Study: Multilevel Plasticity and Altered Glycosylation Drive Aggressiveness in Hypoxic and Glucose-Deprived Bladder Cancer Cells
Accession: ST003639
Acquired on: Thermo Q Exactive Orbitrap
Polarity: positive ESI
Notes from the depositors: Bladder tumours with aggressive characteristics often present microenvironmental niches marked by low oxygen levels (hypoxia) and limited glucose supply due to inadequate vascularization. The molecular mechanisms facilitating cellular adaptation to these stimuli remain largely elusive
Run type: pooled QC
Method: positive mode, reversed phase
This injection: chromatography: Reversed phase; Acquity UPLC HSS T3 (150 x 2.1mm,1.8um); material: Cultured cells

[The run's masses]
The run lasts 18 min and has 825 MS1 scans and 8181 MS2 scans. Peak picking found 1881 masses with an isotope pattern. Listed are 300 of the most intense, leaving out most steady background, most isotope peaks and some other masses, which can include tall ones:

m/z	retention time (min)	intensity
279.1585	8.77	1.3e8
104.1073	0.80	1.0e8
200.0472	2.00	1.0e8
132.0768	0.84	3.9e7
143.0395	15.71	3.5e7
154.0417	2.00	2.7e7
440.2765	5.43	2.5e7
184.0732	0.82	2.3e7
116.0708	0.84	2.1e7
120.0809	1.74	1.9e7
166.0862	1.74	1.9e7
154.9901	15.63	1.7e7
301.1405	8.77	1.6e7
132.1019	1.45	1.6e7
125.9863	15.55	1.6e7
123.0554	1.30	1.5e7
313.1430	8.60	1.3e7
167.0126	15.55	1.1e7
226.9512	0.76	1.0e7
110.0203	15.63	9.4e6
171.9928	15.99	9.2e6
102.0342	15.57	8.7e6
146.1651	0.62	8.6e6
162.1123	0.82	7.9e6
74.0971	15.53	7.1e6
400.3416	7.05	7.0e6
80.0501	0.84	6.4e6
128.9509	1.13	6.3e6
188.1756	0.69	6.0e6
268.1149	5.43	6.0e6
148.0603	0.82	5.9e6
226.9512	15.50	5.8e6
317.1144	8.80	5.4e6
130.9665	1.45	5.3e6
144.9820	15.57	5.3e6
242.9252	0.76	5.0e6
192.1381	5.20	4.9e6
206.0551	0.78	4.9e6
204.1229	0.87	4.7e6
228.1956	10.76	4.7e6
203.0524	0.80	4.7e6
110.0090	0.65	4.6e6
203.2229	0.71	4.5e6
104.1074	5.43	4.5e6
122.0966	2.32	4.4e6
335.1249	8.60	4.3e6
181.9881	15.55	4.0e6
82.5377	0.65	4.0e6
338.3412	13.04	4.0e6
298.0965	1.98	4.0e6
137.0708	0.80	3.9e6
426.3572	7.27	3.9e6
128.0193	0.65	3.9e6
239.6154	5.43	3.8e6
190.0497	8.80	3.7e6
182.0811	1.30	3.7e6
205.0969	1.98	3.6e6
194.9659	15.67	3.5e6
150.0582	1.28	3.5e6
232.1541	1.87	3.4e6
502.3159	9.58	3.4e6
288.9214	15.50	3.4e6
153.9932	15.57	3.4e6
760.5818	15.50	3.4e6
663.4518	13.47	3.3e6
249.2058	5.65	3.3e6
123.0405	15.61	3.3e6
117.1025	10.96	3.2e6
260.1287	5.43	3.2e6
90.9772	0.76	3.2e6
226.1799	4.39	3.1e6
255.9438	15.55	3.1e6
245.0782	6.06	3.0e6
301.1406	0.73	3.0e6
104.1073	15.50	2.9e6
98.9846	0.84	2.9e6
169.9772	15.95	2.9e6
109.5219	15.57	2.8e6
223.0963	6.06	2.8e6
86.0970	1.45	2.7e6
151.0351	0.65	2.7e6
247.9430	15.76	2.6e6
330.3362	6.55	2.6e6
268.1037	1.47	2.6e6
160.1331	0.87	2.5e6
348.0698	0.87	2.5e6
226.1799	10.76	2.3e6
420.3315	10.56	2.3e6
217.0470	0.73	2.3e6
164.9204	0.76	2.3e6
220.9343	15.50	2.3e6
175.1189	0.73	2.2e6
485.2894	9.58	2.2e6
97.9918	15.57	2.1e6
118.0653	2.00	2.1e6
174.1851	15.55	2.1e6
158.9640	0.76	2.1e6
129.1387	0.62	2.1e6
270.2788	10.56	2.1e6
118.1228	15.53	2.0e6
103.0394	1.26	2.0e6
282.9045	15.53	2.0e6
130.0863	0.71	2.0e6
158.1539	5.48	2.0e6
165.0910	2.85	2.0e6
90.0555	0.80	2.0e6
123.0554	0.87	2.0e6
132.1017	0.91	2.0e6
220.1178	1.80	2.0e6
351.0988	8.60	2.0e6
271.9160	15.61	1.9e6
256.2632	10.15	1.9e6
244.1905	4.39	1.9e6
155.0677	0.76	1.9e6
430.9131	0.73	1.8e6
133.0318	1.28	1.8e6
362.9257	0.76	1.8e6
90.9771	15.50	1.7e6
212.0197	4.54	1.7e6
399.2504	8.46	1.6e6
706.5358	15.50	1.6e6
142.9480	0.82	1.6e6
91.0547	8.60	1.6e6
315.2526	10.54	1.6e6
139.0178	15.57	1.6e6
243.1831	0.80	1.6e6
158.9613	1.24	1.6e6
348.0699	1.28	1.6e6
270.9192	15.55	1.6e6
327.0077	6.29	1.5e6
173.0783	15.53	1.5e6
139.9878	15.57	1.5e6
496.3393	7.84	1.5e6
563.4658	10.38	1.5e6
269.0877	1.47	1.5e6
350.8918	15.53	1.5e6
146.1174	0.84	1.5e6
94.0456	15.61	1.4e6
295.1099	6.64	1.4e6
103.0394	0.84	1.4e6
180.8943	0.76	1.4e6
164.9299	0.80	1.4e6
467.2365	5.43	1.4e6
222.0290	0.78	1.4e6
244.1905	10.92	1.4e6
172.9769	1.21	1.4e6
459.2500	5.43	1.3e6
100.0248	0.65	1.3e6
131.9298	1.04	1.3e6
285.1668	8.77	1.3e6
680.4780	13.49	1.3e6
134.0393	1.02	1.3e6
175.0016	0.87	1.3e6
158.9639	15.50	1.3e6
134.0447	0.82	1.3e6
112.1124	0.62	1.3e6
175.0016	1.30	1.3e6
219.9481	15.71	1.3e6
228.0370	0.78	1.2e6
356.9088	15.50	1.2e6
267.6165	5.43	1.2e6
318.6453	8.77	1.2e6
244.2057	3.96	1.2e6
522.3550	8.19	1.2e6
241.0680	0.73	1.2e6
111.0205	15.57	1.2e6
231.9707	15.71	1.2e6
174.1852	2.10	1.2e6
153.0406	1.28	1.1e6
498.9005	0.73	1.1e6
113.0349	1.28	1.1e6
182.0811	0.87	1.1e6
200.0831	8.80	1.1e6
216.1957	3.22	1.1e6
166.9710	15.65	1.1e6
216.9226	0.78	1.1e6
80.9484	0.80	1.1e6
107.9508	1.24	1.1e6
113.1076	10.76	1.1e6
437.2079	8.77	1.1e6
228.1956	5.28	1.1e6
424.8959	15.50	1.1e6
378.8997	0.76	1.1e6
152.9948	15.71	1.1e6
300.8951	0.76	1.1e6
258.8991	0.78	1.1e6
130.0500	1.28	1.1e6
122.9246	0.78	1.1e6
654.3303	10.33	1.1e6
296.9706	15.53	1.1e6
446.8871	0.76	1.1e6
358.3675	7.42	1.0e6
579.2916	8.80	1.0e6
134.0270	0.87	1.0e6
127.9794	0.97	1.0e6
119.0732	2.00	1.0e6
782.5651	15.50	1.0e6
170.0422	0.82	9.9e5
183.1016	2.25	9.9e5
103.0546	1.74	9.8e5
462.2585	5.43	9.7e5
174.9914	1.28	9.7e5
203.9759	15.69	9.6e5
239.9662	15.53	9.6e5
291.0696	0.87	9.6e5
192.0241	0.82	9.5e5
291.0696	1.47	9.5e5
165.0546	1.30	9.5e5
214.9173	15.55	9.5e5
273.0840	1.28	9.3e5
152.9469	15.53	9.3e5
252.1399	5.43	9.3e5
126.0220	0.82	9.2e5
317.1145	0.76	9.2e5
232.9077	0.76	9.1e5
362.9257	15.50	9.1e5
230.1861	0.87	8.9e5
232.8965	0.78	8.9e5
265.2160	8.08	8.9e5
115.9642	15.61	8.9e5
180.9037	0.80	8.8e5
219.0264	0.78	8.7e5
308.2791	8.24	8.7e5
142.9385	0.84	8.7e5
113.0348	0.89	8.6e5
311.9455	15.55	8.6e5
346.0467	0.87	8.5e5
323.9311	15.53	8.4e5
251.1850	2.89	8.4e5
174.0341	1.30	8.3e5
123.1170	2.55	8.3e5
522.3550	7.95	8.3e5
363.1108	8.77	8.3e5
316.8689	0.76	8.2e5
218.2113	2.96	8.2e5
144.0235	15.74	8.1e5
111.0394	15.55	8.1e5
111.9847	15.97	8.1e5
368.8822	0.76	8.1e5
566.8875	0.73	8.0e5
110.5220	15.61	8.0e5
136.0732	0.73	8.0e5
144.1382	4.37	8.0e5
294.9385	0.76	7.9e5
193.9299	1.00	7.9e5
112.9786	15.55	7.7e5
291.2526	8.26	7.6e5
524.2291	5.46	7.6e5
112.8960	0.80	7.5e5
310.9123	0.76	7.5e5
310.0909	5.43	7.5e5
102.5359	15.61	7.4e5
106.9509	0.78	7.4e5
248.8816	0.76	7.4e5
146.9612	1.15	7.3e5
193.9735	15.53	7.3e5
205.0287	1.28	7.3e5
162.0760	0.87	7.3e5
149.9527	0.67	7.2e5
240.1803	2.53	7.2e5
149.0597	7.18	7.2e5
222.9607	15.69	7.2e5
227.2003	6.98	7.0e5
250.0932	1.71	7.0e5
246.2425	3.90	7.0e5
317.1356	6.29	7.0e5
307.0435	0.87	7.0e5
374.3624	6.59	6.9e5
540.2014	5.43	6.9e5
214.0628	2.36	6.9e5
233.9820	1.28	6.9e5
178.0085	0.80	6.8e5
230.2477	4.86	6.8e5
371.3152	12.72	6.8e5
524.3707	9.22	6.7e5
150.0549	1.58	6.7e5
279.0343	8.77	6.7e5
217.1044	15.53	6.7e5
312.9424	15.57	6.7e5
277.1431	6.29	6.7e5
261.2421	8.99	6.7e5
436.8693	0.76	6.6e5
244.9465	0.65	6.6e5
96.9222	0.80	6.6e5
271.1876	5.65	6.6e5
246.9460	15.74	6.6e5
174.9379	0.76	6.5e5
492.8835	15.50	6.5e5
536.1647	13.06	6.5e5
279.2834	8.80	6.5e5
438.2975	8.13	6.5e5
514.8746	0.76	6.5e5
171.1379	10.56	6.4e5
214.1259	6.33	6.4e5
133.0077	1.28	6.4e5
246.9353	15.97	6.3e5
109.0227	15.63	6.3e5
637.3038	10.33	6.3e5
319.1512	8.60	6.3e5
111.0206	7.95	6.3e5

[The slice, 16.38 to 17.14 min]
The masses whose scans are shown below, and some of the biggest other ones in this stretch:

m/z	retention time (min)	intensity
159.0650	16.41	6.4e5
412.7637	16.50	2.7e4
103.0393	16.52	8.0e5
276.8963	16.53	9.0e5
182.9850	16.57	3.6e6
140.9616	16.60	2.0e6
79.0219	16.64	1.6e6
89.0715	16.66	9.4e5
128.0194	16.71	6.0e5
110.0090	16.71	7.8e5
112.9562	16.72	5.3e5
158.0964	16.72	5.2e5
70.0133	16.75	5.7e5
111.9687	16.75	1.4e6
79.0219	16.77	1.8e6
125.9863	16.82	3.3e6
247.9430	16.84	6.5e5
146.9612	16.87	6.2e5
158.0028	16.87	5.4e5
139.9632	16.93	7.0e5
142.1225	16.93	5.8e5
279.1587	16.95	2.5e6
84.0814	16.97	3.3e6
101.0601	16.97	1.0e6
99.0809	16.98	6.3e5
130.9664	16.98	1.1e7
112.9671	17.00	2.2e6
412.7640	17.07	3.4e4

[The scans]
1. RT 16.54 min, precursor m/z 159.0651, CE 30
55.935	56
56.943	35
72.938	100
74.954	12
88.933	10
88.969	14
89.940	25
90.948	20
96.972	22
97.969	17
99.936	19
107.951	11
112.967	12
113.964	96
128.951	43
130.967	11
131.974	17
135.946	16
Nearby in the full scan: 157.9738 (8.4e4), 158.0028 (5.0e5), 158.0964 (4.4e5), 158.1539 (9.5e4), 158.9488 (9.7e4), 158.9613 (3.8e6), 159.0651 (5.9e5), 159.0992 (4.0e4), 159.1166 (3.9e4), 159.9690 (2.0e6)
Best ion formula, uncertain: C7H11O4+. A better scan would help confirm this. Much of the strong signal is not assigned to this ion. The spectrum may be mixed.

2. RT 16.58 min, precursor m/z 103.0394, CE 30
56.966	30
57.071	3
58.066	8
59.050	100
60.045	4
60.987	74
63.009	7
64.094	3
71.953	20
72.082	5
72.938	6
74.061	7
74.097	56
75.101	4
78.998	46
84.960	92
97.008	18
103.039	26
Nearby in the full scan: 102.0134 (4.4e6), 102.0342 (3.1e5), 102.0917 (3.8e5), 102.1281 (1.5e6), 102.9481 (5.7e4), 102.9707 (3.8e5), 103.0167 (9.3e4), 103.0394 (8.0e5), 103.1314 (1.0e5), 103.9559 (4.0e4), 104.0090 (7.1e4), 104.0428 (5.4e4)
Best ion formula, uncertain: C4H7O3+. The call may need more than this one scan.

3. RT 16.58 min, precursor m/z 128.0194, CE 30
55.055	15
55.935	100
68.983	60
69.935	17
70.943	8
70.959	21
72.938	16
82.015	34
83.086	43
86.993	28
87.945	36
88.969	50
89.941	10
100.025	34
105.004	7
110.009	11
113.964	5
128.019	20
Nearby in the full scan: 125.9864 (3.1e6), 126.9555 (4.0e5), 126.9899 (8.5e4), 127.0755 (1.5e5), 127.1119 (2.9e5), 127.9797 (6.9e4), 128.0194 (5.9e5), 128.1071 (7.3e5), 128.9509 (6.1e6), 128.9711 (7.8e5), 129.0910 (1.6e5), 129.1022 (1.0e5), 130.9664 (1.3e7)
Mass differences fit CO to 100.025, CH2O2 to 82.015. The spectrum may be mixed.

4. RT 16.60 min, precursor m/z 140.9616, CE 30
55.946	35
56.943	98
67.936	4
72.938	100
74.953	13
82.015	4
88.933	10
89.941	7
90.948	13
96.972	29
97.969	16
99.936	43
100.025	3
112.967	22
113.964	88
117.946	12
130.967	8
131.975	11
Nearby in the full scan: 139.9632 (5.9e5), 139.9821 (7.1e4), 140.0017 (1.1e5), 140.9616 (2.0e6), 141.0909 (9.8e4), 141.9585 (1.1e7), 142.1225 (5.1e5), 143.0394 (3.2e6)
Reads as inorganic or metal-containing ion. Confidence 0.80.

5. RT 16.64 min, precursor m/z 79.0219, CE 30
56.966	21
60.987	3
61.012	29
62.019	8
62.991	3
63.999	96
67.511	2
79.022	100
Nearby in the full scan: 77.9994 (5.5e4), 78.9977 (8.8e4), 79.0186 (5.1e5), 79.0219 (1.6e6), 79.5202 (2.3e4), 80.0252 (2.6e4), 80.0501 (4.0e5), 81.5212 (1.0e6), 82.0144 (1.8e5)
Best ion formula, uncertain: C2H7OS+. Confidence 0.90.
Assigned peaks:
  79.022 precursor
  61.012 C2H5S+ (H2O lost)
Structure candidates for C2H6OS [M+H]+, most likely first:
  Dimethyl sulfoxide, C[S+](C)[O-]: 0.40
  2-Mercaptoethanol, OCCS: 0.04
  not listed: 0.56

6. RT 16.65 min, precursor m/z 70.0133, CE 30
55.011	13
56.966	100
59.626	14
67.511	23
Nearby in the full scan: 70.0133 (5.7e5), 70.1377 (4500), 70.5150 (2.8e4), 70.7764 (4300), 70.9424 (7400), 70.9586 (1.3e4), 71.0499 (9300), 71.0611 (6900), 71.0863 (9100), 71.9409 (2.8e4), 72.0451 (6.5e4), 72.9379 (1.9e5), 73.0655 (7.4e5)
Reads as inorganic or metal-containing ion. A better scan would help confirm this. Confidence 0.78.

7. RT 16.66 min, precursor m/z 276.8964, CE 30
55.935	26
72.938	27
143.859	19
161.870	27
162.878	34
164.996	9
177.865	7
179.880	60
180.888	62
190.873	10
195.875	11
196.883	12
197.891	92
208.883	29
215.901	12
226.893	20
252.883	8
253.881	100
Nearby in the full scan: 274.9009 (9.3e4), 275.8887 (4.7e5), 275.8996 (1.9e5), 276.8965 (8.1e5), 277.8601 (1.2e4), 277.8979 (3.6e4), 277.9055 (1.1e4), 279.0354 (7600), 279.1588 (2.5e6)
Reads as inorganic or metal-containing ion. Confidence 0.80.

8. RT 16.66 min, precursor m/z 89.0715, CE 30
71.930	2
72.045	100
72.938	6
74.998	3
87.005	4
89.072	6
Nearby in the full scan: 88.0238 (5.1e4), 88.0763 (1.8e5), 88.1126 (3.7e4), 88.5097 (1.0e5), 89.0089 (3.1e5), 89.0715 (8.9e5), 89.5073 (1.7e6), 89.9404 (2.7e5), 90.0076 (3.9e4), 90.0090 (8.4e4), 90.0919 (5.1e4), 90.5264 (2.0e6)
Ion C3H9N2O+, likely [M+H]+ of C3H8N2O; structure open. Confidence 0.79. The spectrum may be mixed.
Assigned peaks:
  89.072 precursor
  72.045 C3H6NO+ (NH3 lost)
Structure candidates for C3H8N2O [M+H]+, most likely first:
  1,1-Dimethylurea, CN(C)C(N)=O: 0.07
  beta-alaninamide, NCCC(N)=O: 0.07
  not listed: 0.86

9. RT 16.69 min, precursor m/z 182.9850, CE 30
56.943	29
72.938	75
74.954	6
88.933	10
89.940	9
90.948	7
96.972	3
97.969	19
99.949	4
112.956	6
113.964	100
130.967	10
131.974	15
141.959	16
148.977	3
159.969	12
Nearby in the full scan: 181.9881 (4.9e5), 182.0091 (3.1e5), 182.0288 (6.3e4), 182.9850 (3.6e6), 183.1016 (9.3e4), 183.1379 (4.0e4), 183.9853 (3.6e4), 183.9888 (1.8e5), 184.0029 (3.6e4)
Reads as inorganic or metal-containing ion. Confidence 0.80.

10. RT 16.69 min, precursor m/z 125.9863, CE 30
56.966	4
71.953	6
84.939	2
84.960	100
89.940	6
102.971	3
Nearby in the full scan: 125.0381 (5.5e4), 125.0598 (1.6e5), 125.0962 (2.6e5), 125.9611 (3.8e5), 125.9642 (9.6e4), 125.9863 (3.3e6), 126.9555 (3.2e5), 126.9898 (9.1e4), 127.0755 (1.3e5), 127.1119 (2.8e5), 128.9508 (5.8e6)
Reads as inorganic or metal-containing ion. Confidence 0.80.

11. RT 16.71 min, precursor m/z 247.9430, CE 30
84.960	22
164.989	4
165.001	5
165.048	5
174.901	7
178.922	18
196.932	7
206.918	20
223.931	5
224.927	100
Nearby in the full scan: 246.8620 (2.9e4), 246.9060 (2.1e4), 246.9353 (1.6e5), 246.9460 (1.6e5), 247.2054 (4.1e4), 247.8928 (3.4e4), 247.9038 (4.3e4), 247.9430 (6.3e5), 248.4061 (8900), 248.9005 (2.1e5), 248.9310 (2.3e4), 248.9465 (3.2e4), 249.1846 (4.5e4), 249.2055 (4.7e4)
Reads as inorganic or metal-containing ion. Confidence 0.80.

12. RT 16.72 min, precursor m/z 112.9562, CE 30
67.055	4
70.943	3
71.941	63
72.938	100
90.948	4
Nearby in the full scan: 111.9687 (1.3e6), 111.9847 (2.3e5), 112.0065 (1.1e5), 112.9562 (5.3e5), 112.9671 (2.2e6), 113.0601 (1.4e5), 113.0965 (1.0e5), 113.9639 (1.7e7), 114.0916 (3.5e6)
Reads as inorganic or metal-containing ion. Confidence 0.80. The spectrum may be mixed.

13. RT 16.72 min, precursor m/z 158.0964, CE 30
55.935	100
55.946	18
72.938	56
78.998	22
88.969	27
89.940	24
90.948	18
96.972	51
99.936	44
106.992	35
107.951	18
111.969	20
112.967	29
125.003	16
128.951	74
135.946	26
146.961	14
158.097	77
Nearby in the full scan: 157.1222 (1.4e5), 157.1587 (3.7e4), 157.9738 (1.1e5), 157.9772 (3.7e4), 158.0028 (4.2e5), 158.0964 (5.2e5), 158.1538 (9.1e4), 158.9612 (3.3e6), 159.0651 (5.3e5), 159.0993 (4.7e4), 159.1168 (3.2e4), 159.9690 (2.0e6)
Best ion formula, uncertain: C11H12N+. May be an in-source fragment. Much of the strong signal is not assigned to this ion. The spectrum may be mixed.

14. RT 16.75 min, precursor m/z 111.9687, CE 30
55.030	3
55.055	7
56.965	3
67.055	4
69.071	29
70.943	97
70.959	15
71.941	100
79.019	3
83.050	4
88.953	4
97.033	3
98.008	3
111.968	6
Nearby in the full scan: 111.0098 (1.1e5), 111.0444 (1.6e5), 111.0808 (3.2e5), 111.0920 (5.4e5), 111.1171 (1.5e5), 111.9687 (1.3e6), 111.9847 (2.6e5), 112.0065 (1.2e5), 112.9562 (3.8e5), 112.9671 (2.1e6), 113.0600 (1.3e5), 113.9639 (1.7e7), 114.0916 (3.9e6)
Not annotated.

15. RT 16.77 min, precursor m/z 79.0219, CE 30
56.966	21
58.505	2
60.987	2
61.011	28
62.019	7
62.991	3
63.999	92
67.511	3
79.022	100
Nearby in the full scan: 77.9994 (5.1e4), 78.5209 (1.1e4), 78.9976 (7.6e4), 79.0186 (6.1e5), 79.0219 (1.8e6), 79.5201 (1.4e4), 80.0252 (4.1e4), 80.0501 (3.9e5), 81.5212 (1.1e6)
Best ion formula, uncertain: C2H7OS+. Confidence 0.90.
Assigned peaks:
  79.022 precursor
  61.011 C2H5S+ (H2O lost)
Structure candidates for C2H6OS [M+H]+, most likely first:
  Dimethyl sulfoxide, C[S+](C)[O-]: 0.40
  2-Mercaptoethanol, OCCS: 0.04
  not listed: 0.56

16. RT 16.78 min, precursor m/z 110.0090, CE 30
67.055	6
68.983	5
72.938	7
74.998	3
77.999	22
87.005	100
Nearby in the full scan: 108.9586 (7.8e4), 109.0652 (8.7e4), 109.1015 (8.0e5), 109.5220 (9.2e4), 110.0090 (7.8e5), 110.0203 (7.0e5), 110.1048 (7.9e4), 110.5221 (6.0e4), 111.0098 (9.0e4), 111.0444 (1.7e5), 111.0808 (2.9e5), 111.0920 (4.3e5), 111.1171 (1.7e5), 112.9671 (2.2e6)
Probably not a sample metabolite as such: magnesium adduct ion, MgC3H4NO2+. Confidence 0.76. The spectrum may be mixed.

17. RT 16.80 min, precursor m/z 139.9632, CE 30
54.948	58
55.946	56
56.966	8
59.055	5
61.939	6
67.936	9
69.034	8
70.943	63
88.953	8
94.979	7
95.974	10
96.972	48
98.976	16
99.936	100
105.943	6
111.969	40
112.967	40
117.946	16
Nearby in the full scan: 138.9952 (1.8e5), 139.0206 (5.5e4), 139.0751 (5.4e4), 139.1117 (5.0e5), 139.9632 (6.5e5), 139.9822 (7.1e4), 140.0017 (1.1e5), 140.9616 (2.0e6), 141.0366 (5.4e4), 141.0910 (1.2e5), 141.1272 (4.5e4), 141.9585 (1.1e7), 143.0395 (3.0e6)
Reads as inorganic or metal-containing ion. Confidence 0.80.

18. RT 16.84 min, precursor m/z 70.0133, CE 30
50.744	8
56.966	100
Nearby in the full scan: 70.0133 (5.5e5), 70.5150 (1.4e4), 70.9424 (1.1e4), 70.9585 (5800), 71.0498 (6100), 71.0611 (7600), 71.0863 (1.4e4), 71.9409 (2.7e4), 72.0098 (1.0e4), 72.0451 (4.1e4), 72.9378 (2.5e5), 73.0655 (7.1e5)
Reads as inorganic or metal-containing ion. A better scan would help confirm this. Confidence 0.78.

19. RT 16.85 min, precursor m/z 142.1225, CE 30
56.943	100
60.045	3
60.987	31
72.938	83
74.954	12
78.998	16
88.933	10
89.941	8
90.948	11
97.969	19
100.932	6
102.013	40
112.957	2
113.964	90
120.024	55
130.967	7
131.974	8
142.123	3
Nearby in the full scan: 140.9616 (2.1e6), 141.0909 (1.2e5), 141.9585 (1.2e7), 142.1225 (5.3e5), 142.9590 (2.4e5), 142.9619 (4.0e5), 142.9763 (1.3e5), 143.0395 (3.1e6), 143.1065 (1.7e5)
Best ion formula, uncertain: C8H16NO+. The call may need more than this one scan. Much of the strong signal is not assigned to this ion. The spectrum may be mixed.

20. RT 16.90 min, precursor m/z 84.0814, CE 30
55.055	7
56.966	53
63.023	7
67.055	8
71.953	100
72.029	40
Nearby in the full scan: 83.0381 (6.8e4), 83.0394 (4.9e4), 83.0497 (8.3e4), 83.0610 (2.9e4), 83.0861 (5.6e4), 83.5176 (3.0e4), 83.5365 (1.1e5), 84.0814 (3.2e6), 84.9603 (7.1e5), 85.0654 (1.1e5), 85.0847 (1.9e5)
Small ions: 67.055 C5H7+, 55.055 C4H7+.

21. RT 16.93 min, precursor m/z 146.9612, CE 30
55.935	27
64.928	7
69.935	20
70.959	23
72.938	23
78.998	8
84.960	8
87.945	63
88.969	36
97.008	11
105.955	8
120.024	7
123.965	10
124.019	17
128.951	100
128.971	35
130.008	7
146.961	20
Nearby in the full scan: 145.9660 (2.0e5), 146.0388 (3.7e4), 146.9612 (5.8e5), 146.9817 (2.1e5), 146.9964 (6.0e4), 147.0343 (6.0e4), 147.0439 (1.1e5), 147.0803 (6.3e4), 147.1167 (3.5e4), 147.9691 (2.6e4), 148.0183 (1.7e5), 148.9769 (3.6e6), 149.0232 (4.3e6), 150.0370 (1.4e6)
Reads as inorganic or metal-containing ion. Confidence 0.80. The spectrum may be mixed.

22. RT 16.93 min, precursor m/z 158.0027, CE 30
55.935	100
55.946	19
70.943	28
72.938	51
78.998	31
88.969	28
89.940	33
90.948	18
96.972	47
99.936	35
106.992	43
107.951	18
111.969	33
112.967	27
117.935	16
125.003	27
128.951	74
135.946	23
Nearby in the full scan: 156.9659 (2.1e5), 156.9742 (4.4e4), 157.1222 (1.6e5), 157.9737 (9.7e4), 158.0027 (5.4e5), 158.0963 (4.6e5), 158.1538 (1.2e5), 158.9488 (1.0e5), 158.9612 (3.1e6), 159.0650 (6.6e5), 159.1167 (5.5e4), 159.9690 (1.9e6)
Reads as inorganic or metal-containing ion. Confidence 0.80. The spectrum may be mixed.

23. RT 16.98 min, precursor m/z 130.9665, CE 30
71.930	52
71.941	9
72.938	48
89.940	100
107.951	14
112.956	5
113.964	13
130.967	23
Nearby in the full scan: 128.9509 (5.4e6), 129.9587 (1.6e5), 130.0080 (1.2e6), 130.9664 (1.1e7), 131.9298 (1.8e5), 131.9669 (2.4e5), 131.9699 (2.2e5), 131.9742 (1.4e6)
Reads as inorganic or metal-containing ion. Confidence 0.80.

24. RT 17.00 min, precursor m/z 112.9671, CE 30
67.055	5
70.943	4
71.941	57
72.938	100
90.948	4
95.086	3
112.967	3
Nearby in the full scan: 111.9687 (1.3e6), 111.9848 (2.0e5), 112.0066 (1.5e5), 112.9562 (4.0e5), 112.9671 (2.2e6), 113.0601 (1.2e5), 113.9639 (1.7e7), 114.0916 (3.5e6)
Reads as inorganic or metal-containing ion. Confidence 0.80.

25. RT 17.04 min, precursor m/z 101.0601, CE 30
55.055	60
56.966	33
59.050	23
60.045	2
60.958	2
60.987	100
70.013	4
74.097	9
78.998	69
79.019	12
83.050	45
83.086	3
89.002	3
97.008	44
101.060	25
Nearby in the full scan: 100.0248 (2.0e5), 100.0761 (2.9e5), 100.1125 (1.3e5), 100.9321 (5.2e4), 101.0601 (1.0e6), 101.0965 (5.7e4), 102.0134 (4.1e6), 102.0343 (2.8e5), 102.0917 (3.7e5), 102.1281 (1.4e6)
Ion C5H9O2+, likely [M+H]+ of C5H8O2; structure open. Much of the strong signal is not assigned to this ion.

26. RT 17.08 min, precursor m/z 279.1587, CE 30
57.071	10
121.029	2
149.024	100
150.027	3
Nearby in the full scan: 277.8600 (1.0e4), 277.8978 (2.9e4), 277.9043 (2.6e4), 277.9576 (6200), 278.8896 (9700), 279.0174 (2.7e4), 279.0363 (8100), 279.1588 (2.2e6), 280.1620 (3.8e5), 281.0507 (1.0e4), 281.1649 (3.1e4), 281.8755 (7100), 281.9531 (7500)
[M+H]+ of C16H22O4; a weak lead is Dibutyl phthalate, CCCCOC(=O)c1ccccc1C(=O)OCCCC or something close to it. Confidence 0.68.
Assigned peaks:
  149.024 C8H5O3+
  57.071 C4H9+

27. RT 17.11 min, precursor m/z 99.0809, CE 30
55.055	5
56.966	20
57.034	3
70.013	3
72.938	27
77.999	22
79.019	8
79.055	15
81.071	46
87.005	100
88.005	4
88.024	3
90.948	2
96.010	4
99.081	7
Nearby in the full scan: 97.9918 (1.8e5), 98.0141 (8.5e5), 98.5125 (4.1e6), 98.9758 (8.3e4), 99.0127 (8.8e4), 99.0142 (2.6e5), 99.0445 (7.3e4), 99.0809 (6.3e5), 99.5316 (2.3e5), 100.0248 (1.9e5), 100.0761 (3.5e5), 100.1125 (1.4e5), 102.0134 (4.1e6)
Composition C6H11O+; not identified further. Much of the strong signal is not assigned to this ion. The spectrum may be mixed.

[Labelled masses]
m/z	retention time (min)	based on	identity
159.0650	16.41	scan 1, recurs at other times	tentatively C7H11O4+ (the spectrum may be mixed) (perhaps background, or a peak's tail)
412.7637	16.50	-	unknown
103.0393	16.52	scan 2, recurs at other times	tentatively C4H7O3+ (perhaps background, or a peak's tail)
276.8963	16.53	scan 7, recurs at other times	probably an inorganic or metal-containing ion (perhaps background, or a peak's tail)
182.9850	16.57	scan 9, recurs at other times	probably an inorganic or metal-containing ion (perhaps background, or a peak's tail)
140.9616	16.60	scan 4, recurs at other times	probably an inorganic or metal-containing ion (perhaps background, or a peak's tail)
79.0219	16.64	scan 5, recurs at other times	tentatively C2H7OS+ (perhaps background, or a peak's tail)
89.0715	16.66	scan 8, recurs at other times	probably C3H8N2O [M+H]+ (the spectrum may be mixed) (perhaps background, or a peak's tail)
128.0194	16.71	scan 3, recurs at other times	unknown (perhaps background, or a peak's tail)
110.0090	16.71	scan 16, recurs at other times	probably a magnesium adduct ion (perhaps background, or a peak's tail)
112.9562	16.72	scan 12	probably an inorganic or metal-containing ion
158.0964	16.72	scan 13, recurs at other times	tentatively C11H12N+ (the spectrum may be mixed) (perhaps background, or a peak's tail)
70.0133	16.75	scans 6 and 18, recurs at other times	probably an inorganic or metal-containing ion (perhaps background, or a peak's tail)
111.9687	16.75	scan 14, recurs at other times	unknown (perhaps background, or a peak's tail)
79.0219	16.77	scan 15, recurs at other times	tentatively C2H7OS+ (perhaps background, or a peak's tail)
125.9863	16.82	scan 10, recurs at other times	probably an inorganic or metal-containing ion (perhaps background, or a peak's tail)
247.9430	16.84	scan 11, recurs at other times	probably an inorganic or metal-containing ion (perhaps background, or a peak's tail)
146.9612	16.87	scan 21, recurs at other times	probably an inorganic or metal-containing ion (perhaps background, or a peak's tail)
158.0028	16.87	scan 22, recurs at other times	probably an inorganic or metal-containing ion (perhaps background, or a peak's tail)
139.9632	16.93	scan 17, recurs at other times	probably an inorganic or metal-containing ion (perhaps background, or a peak's tail)
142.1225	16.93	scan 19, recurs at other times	tentatively C8H16NO+ (the spectrum may be mixed) (perhaps background, or a peak's tail)
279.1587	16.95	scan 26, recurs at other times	tentatively Dibutyl phthalate or an isomer, C16H22O4 [M+H]+, usually a lab contaminant (perhaps background, or a peak's tail)
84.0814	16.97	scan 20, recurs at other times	unknown (perhaps background, or a peak's tail)
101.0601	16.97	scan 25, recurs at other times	probably C5H8O2 [M+H]+ (the spectrum may be mixed) (perhaps background, or a peak's tail)
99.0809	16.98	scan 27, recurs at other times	probably C6H11O+ (the spectrum may be mixed) (perhaps background, or a peak's tail)
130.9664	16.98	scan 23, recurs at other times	probably an inorganic or metal-containing ion (perhaps background, or a peak's tail)
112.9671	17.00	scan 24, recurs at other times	probably an inorganic or metal-containing ion (perhaps background, or a peak's tail)
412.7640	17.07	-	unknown